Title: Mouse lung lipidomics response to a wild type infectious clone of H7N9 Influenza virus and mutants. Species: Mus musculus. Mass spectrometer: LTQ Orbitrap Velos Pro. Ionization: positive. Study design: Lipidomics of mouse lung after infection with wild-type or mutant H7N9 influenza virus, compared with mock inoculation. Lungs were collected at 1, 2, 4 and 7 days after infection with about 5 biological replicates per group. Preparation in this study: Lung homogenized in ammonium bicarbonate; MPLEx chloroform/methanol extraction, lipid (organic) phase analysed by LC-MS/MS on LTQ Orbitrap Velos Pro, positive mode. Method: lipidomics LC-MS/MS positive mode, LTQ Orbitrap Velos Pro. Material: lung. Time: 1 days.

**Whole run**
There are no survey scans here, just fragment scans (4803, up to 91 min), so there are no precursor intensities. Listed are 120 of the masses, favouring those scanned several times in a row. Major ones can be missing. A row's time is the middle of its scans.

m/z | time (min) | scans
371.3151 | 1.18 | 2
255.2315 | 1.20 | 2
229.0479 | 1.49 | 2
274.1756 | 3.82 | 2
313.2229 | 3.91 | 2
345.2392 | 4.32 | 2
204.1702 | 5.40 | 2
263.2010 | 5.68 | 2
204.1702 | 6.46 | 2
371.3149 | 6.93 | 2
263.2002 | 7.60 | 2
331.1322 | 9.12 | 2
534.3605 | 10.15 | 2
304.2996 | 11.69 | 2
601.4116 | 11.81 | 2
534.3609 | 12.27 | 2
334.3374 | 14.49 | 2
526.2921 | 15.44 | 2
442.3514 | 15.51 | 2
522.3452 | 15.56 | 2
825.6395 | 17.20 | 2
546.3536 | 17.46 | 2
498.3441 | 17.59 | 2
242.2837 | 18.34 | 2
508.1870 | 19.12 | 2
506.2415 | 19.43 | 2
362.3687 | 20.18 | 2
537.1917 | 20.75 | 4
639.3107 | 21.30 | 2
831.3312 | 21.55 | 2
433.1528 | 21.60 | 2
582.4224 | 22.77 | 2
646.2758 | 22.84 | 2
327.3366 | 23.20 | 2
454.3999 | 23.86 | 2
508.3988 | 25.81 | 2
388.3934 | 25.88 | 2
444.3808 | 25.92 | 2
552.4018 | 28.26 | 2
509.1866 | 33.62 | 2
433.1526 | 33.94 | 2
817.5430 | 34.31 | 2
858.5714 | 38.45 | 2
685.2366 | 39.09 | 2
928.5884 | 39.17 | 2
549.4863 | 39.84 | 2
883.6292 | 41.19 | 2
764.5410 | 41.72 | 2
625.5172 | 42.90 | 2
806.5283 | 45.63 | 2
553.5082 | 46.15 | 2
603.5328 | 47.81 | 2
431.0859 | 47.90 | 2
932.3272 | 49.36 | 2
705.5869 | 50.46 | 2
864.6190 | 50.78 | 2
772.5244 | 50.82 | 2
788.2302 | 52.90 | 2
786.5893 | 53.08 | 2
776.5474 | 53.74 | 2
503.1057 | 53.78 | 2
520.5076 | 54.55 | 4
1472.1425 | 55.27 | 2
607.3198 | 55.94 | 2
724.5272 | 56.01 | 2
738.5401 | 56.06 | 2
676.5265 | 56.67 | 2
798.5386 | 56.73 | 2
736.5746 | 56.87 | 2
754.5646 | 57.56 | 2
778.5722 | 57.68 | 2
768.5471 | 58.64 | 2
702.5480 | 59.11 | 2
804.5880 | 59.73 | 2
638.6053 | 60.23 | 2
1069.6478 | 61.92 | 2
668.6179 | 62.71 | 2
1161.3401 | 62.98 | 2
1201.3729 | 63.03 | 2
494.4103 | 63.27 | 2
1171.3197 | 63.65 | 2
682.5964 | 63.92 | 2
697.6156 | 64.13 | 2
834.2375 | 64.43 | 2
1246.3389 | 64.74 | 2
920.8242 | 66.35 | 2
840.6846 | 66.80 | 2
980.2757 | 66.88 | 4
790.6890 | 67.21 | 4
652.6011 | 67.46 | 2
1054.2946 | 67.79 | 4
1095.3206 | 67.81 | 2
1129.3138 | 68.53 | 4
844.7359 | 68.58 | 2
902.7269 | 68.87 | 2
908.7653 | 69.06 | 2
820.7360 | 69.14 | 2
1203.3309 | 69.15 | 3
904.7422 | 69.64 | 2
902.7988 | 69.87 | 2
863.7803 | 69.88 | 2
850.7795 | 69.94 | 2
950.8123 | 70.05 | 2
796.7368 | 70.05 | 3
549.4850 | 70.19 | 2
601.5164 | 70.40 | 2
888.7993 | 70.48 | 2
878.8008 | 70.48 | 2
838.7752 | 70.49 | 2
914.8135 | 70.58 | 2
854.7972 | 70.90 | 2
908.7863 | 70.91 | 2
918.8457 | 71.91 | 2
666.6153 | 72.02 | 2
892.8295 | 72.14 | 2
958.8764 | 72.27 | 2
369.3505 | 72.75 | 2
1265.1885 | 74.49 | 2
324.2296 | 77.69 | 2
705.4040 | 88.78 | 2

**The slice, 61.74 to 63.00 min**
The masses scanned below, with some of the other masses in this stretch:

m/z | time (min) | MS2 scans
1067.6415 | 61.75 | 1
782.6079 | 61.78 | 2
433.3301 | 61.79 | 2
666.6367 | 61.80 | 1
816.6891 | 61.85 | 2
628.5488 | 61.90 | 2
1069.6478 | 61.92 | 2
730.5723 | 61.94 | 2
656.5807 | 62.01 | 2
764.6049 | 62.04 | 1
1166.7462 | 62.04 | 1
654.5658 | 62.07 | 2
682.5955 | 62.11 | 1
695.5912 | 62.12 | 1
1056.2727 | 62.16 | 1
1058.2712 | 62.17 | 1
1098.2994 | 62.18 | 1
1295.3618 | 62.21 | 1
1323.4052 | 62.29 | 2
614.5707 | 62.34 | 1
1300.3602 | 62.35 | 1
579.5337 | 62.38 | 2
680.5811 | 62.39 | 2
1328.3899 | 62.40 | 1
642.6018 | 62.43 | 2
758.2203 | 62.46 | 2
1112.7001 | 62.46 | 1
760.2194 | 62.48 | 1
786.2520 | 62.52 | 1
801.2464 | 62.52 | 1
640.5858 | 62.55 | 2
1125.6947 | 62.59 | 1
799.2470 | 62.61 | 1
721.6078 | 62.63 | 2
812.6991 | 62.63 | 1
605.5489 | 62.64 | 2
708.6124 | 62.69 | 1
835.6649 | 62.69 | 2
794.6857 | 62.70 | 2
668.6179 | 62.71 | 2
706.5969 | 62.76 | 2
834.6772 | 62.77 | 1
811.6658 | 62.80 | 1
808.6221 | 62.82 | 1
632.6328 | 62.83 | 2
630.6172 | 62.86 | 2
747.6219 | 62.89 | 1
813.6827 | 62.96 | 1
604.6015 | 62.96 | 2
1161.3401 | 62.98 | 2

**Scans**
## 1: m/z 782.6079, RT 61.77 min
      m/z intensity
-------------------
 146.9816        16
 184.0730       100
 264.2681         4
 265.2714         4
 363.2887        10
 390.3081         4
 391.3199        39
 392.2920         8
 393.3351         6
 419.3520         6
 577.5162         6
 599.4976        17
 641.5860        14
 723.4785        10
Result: Tentative composition C45H85NO7P+. A better scan would help confirm this. Estimated probability 0.73.
Annotated peaks:
641.5860: C43H77O3+
577.5162: C37H69O4+
419.3520: C27H47O3+
393.3351: C25H45O3+
392.2920: C20H43NO4P+
391.3199: C25H43O3+
363.2887: C23H39O3+
184.0730: C5H15NO4P+

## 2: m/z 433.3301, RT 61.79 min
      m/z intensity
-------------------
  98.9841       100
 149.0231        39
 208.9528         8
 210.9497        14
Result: Tentative composition C27H45O4+. Some main peaks are unassigned, so the spectrum may be mixed.

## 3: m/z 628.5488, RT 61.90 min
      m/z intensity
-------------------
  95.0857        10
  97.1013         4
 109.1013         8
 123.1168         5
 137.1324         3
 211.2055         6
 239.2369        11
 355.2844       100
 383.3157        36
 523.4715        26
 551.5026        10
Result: Likely formula C37H70O6 ([M+NH4]+, ion C37H74NO6+). Estimated probability 0.98.
Annotated peaks:
551.5026: C35H67O4+ loss of C2H7NO2
523.4715: C33H63O4+
383.3157: C23H43O4+
355.2844: C21H39O4+
239.2369: C16H31O+
211.2055: C14H27O+
123.1168: C9H15+
109.1013: C8H13+
95.0857: C7H11+

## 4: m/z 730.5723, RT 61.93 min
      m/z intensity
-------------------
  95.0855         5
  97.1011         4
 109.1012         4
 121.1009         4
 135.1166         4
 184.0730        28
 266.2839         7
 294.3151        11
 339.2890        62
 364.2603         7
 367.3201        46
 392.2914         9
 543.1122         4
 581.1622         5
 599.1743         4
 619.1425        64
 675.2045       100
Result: Composition C41H81NO7P+; not identified further. Some main peaks are unassigned, so the spectrum may be mixed.

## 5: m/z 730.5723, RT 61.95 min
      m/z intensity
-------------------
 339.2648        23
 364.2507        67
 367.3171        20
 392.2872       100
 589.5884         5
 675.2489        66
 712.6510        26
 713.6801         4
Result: Tentative composition C41H81NO7P+.

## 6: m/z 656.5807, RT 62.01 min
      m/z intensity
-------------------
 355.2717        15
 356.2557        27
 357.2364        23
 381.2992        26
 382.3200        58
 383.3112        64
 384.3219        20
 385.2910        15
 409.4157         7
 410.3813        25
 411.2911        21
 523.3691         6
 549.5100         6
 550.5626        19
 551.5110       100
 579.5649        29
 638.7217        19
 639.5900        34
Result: Tentative composition C39H78NO6+.

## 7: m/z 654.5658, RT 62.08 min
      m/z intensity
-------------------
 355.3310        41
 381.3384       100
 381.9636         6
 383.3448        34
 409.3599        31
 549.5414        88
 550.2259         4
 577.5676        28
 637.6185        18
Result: Composition C39H76NO6+; not identified further. A better scan would help confirm this.

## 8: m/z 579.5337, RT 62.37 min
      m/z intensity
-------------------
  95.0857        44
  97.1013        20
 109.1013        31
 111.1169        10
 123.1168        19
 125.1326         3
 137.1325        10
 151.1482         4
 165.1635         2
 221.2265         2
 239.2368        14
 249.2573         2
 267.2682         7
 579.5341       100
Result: Composition C37H71O4+; not identified further. Estimated probability 1.00. Likely class: Glycerolipids.
Annotated peaks:
579.5341: C37H71O4+ (precursor)
267.2682: C18H35O+
249.2573: C18H33+
239.2368: C16H31O+
221.2265: C16H29+
165.1635: C12H21+
151.1482: C11H19+
137.1325: C10H17+
125.1326: C9H17+
123.1168: C9H15+
111.1169: C8H15+
109.1013: C8H13+
97.1013: C7H13+
95.0857: C7H11+

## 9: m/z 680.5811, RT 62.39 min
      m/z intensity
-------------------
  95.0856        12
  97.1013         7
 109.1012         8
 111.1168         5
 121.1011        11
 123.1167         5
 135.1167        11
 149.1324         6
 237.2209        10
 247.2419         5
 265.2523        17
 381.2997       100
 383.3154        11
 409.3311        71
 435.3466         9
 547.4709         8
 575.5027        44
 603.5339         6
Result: [M+NH4]+ of TG 38:2, C41H74O6 (rule-based lipid annotation).
Annotated peaks:
603.5339: C39H71O4+ loss of C2H7NO2
575.5027: C37H67O4+
547.4709: C35H63O4+
435.3466: C27H47O4+
409.3311: C25H45O4+
383.3154: C23H43O4+
381.2997: C23H41O4+
265.2523: C18H33O+
247.2419: C18H31+
237.2209: C16H29O+
149.1324: C11H17+
135.1167: C10H15+
123.1167: C9H15+
121.1011: C9H13+
111.1168: C8H15+
109.1012: C8H13+
97.1013: C7H13+
95.0856: C7H11+

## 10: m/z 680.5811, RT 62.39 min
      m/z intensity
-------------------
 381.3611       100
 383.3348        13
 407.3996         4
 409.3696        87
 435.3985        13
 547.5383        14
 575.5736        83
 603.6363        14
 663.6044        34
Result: Tentative composition C41H78NO6+. Estimated probability 0.56.
Annotated peaks:
575.5736: C39H75O2+

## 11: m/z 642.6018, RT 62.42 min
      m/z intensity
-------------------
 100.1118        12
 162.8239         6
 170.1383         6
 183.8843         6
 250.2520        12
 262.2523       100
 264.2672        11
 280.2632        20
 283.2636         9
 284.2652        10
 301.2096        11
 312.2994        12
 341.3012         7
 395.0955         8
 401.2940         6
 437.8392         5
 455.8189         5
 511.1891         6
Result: Composition C39H80NO5+; not identified further. Estimated probability 0.93.
Annotated peaks:
283.2636: C18H35O2+
280.2632: C18H34NO+
264.2672: C18H34N+
262.2523: C18H32N+
250.2520: C17H32N+

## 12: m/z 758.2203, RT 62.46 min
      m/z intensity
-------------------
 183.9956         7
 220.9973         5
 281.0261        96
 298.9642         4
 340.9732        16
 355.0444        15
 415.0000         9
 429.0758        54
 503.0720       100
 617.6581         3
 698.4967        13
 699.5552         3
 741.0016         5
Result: Likely siloxane background ion. A better scan would help confirm this. Estimated probability 0.93.

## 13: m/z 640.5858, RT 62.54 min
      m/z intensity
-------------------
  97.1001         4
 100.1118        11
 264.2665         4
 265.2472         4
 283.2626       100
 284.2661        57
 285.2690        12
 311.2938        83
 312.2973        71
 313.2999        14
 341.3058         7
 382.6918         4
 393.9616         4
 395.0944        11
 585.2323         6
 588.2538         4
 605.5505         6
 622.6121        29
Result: Composition C39H78NO5+; not identified further. A better scan would help confirm this.

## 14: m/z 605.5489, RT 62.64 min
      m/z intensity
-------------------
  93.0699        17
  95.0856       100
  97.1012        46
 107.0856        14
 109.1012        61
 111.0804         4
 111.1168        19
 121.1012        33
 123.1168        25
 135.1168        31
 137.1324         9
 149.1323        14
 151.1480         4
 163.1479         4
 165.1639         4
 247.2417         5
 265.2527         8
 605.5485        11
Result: Likely formula C39H74O5 ([M+H-H2O]+, ion C39H73O4+). Estimated probability 0.95.
Annotated peaks:
605.5485: C39H73O4+ (precursor)
265.2527: C18H33O+
247.2417: C18H31+
165.1639: C12H21+
151.1480: C11H19+
149.1323: C11H17+
137.1324: C10H17+
135.1168: C10H15+
123.1168: C9H15+
121.1012: C9H13+
111.1168: C8H15+
111.0804: C7H11O+
109.1012: C8H13+
107.0856: C8H11+
97.1012: C7H13+
95.0856: C7H11+
93.0699: C7H9+

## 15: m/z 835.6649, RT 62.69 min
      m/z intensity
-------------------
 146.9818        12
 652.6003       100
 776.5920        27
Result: Lipid SM 42:2;O2 (C47H93N2O6P, [M+Na]+); chains and positions are not fixed. Estimated probability 0.95.
Annotated peaks:
776.5920: C44H84NNaO6P+ loss of C3H9N
146.9818: C2H5NaO4P+

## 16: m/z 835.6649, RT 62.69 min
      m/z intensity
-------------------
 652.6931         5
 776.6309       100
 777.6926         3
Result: Probably SM 42:2;O2, C47H93N2O6P, as [M+Na]+. A better scan would help confirm this. Estimated probability 0.89.

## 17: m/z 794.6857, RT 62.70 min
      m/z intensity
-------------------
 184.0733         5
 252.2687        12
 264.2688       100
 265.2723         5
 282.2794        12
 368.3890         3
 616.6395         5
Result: Likely formula C48H93NO8 ([M+H-H2O]+, ion C48H92NO7+). Estimated probability 0.99. Likely class: Sphingolipids.
Annotated peaks:
616.6395: C42H82NO+
282.2794: C18H36NO+
264.2688: C18H34N+
252.2687: C17H34N+

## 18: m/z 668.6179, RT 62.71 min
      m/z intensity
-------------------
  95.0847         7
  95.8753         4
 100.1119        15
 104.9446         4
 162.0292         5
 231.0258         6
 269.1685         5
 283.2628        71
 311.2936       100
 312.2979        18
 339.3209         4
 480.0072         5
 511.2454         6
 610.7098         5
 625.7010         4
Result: Tentative composition C41H82NO5+.
Annotated peaks:
311.2936: C20H39O2+
283.2628: C18H35O2+
95.0847: C7H11+

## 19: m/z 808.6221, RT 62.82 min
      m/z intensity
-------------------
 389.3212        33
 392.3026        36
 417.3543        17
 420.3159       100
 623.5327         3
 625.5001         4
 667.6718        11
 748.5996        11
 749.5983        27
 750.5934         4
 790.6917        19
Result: Tentative composition C47H87NO7P+. A better scan would help confirm this. Estimated probability 0.62.
Annotated peaks:
748.5996: C45H83NO5P+ loss of C2H4O2
389.3212: C29H41+

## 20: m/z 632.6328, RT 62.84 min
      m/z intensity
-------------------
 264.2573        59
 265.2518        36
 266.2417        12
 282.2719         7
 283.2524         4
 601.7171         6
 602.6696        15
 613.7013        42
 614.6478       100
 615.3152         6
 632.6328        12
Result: Composition C42H82NO2+; not identified further. A better scan would help confirm this. Some main peaks are unassigned, so the spectrum may be mixed.

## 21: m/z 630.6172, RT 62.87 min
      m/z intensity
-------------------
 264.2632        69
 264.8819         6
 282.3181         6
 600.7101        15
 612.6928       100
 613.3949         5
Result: Composition C42H80NO2+; not identified further. A better scan would help confirm this. Some main peaks are unassigned, so the spectrum may be mixed.

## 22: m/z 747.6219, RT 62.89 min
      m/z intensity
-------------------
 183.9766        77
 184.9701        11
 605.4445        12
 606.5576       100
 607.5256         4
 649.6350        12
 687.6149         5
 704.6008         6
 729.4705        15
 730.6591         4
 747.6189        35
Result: Candidate ion formulas, none certain: C43H88O7P+, score 0.17.

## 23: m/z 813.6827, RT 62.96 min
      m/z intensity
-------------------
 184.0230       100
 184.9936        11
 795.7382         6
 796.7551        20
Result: Tentative composition C47H94N2O6P+. Another ion of the same compound would help confirm this.

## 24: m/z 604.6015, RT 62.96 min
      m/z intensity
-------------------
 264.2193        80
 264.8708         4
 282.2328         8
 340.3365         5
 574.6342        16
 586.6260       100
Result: Composition C40H78NO2+; not identified further. A better scan would help confirm this. Some main peaks are unassigned, so the spectrum may be mixed.

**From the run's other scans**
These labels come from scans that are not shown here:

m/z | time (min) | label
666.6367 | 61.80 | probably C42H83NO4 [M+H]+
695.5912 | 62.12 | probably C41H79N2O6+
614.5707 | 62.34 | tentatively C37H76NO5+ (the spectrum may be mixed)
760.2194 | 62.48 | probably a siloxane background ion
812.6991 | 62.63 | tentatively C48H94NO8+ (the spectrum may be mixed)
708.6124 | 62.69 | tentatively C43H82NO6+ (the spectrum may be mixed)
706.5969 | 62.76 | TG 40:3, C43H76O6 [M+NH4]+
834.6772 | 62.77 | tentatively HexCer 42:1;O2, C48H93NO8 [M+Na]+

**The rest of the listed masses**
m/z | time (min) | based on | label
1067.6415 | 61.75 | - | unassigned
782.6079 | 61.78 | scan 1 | tentatively C45H85NO7P+
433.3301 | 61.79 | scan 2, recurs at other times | tentatively C27H45O4+ (the spectrum may be mixed) (perhaps background, or a peak's tail)
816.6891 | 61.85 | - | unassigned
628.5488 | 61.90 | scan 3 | probably C37H70O6 [M+NH4]+
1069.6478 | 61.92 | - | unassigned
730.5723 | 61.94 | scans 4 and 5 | probably C41H81NO7P+ (the spectrum may be mixed)
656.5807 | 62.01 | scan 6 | tentatively C39H78NO6+
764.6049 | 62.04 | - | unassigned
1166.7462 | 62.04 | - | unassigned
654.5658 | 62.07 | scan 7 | probably C39H76NO6+
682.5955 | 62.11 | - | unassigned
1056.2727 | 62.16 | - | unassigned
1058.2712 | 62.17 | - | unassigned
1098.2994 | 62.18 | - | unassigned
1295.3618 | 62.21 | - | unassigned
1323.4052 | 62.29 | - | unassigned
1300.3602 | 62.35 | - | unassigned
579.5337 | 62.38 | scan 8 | C37H71O4+
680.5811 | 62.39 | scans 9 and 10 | TG 38:2, C41H74O6 [M+NH4]+
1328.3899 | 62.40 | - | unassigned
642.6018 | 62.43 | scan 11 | C39H80NO5+
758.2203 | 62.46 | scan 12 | probably a siloxane background ion
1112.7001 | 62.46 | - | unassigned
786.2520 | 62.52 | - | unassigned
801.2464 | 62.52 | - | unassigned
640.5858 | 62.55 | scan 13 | probably C39H78NO5+
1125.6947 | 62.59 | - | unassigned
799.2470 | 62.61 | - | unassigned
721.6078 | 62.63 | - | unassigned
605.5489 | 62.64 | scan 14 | probably C39H74O5 [M+H-H2O]+
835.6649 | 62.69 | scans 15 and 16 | SM 42:2;O2, C47H93N2O6P [M+Na]+
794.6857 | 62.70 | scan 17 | probably C48H93NO8 [M+H-H2O]+
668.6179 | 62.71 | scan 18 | tentatively C41H82NO5+
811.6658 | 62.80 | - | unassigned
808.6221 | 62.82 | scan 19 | tentatively C47H87NO7P+
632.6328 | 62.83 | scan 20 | probably C42H82NO2+ (the spectrum may be mixed)
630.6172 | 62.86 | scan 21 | probably C42H80NO2+ (the spectrum may be mixed)
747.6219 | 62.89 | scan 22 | unassigned
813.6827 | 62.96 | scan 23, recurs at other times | tentatively C47H94N2O6P+ (perhaps background, or a peak's tail)
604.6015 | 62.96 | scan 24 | probably C40H78NO2+ (the spectrum may be mixed)
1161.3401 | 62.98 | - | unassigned